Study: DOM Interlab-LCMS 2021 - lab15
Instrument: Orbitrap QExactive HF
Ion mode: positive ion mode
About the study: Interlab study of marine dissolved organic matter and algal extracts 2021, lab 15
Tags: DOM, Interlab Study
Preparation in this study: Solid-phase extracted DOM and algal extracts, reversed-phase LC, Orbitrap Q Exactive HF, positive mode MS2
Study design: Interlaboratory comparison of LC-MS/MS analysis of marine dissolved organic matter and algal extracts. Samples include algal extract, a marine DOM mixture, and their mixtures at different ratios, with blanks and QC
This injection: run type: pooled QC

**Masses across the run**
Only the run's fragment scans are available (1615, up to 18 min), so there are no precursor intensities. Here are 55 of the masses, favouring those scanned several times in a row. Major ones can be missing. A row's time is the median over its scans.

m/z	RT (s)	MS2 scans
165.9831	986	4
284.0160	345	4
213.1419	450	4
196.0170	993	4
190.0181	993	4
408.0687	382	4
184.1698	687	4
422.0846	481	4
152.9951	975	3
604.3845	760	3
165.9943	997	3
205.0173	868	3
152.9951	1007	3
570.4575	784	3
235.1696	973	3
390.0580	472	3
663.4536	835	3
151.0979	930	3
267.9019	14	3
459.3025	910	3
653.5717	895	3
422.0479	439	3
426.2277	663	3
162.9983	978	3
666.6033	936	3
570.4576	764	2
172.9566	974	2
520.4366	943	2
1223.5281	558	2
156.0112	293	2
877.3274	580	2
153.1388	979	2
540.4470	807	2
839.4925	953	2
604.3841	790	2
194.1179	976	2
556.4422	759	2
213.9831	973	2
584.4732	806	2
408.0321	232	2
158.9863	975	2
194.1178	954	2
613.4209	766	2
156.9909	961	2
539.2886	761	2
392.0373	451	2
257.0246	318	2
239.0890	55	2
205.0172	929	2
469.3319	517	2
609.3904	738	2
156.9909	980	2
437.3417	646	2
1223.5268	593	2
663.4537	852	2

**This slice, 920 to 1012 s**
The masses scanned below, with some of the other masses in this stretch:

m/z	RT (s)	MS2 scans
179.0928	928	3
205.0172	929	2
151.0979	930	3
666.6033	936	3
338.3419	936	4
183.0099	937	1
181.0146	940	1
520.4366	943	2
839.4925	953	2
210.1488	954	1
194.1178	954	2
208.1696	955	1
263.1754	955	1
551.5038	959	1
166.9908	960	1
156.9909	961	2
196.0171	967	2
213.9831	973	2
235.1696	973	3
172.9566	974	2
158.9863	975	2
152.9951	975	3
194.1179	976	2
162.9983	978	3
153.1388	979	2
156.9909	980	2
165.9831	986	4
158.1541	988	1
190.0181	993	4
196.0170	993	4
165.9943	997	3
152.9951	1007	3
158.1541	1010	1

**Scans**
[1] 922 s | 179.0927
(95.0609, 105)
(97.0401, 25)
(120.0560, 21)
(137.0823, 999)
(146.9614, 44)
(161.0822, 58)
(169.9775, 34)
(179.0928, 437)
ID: Ion formula C8H11N4O+; adduct and structure open. Confidence 1.00.
Annotated peaks: 179.0928 C8H11N4O+ (precursor); 161.0822 C8H9N4+ (loss of H2O); 137.0823 C6H9N4+ (loss of C2H2O); 95.0609 C5H7N2+ (loss of C3H4N2O)

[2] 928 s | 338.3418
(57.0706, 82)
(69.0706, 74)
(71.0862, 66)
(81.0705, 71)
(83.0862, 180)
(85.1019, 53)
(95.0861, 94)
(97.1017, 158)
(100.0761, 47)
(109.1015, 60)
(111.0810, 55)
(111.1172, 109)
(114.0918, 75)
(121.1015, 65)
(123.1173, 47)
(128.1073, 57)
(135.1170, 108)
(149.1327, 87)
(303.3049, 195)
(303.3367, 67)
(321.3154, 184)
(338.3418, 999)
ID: Likely formula C22H43NO ([M+H]+, ion C22H44NO+). Confidence 0.97. Likely class: Fatty Acyls.
Annotated peaks: 338.3418 C22H44NO+ (precursor); 321.3154 C22H41O+ (loss of NH3); 303.3049 C22H39+ (loss of H2O + NH3); 149.1327 C11H17+; 135.1170 C10H15+; 128.1073 C7H14NO+; 123.1173 C9H15+; 121.1015 C9H13+; 114.0918 C6H12NO+; 111.1172 C8H15+; 111.0810 C7H11O+; 109.1015 C8H13+; 100.0761 C5H10NO+; 97.1017 C7H13+; 95.0861 C7H11+; 85.1019 C6H13+; 83.0862 C6H11+; 81.0705 C6H9+; 71.0862 C5H11+; 69.0706 C5H9+; 57.0706 C4H9+

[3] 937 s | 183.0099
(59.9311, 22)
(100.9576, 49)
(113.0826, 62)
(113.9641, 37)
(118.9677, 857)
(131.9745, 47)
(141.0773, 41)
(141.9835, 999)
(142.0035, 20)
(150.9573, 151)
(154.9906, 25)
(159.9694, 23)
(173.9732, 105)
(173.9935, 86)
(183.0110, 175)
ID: Reads as inorganic or metal-containing ion. Confidence 0.80.

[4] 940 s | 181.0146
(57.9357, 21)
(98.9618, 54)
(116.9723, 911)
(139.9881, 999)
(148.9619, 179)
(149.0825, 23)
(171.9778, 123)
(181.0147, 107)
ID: Reads as inorganic or metal-containing ion. Confidence 0.80.

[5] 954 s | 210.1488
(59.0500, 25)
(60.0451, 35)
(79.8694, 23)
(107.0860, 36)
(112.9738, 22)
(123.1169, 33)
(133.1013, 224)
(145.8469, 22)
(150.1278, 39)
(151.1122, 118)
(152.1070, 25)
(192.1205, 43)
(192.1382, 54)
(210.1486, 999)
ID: Likely formula C12H19NO2 ([M+H]+, ion C12H20NO2+). Confidence 0.79.
Annotated peaks: 210.1486 C12H20NO2+ (precursor); 152.1070 C9H14NO+ (loss of C3H6O); 151.1122 C10H15O+ (loss of C2H5NO); 150.1278 C10H16N+ (loss of C2H4O2); 133.1013 C10H13+ (loss of C2H7NO2); 123.1169 C9H15+ (loss of C3H5NO2); 107.0860 C8H11+ (loss of C4H9NO2); 60.0451 C2H6NO+ (loss of C10H14O); 59.0500 C3H7O+ (loss of C9H13NO)

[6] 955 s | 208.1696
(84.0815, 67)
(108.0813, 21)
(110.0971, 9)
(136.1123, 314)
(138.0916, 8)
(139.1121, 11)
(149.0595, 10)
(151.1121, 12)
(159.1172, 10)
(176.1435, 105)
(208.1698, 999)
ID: Ion formula C13H22NO+; adduct and structure open. Confidence 0.94.
Annotated peaks: 208.1698 C13H22NO+ (precursor); 176.1435 C12H18N+ (loss of CH4O); 136.1123 C9H14N+ (loss of C4H8O); 108.0813 C7H10N+ (loss of C6H12O); 84.0815 C5H10N+ (loss of C8H12O)

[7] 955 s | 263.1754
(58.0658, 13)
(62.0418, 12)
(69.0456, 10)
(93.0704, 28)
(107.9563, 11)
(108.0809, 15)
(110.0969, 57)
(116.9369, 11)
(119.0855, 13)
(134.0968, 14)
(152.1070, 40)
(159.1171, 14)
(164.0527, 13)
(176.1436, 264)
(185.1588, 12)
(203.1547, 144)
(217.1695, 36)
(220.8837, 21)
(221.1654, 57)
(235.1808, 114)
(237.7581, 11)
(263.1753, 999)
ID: Ion formula C15H23N2O2+; adduct and structure open. Confidence 0.94.
Annotated peaks: 263.1753 C15H23N2O2+ (precursor); 235.1808 C14H23N2O+ (loss of CO); 221.1654 C13H21N2O+ (loss of C2H2O); 203.1547 C13H19N2+ (loss of C2H4O2); 176.1436 C12H18N+ (loss of C3H5NO2); 159.1171 C12H15+ (loss of C3H8N2O2); 152.1070 C9H14NO+ (loss of C6H9NO); 134.0968 C9H12N+ (loss of C6H11NO2); 119.0855 C9H11+ (loss of C6H12N2O2); 110.0969 C7H12N+ (loss of C8H11NO2); 108.0809 C7H10N+ (loss of C8H13NO2); 93.0704 C7H9+ (loss of C8H14N2O2); 58.0658 C3H8N+

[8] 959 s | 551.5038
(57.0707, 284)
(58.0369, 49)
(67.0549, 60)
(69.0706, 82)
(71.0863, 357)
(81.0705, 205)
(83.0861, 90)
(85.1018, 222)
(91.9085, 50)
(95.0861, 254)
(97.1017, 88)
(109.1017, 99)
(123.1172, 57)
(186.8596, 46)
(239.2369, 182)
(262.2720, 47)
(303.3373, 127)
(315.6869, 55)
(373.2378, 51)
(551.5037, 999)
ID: Best ion formula, uncertain: C35H67O4+.
Annotated peaks: 551.5037 C35H67O4+ (precursor); 123.1172 C9H15+; 109.1017 C8H13+; 97.1017 C7H13+; 95.0861 C7H11+; 85.1018 C6H13+; 83.0861 C6H11+; 81.0705 C6H9+; 71.0863 C5H11+; 69.0706 C5H9+; 67.0549 C5H7+; 57.0707 C4H9+

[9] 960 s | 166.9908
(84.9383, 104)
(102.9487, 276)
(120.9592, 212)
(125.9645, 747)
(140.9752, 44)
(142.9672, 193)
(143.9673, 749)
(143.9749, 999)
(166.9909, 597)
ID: Reads as inorganic or metal-containing ion. Confidence 0.65.

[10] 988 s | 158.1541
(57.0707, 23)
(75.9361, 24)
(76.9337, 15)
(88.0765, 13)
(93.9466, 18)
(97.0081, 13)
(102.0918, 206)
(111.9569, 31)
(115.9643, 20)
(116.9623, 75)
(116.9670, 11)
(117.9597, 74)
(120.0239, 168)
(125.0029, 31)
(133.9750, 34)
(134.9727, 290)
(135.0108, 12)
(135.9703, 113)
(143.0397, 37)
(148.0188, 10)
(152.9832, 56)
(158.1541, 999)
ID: Likely formula C9H19NO ([M+H]+, ion C9H20NO+).

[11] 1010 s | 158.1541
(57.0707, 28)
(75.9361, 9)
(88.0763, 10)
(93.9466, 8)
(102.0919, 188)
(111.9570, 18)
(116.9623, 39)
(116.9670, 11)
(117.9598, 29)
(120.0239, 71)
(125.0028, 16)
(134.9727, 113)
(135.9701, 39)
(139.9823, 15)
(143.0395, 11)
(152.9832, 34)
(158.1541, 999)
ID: Likely formula C9H19NO ([M+H]+, ion C9H20NO+).

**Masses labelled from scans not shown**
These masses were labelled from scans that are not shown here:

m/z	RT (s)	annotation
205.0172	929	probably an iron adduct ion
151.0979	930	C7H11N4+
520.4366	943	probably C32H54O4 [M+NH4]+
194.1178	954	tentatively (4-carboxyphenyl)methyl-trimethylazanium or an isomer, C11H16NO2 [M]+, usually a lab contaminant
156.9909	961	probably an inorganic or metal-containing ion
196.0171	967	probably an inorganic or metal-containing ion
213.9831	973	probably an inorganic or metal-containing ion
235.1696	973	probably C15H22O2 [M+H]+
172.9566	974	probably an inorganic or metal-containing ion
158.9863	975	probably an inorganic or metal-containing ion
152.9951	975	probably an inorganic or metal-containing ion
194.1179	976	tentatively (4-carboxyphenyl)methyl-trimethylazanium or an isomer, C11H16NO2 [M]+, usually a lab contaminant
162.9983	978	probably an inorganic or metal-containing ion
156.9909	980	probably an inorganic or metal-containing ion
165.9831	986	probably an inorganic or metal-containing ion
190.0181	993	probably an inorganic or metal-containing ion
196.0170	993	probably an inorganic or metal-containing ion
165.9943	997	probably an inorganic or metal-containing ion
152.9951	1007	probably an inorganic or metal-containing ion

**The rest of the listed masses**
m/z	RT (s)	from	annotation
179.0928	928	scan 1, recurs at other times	C8H11N4O+ (perhaps background, or a peak's tail)
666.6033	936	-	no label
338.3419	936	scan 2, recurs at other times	probably C22H43NO [M+H]+ (perhaps background, or a peak's tail)
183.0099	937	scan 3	probably an inorganic or metal-containing ion
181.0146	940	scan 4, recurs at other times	probably an inorganic or metal-containing ion (perhaps background, or a peak's tail)
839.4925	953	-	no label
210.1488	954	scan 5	probably C12H19NO2 [M+H]+
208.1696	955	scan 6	C13H22NO+
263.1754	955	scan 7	C15H23N2O2+
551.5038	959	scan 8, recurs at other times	tentatively C35H67O4+ (perhaps background, or a peak's tail)
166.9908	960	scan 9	probably an inorganic or metal-containing ion
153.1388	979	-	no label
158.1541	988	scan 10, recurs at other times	probably C9H19NO [M+H]+ (perhaps background, or a peak's tail)
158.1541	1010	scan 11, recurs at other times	probably C9H19NO [M+H]+ (perhaps background, or a peak's tail)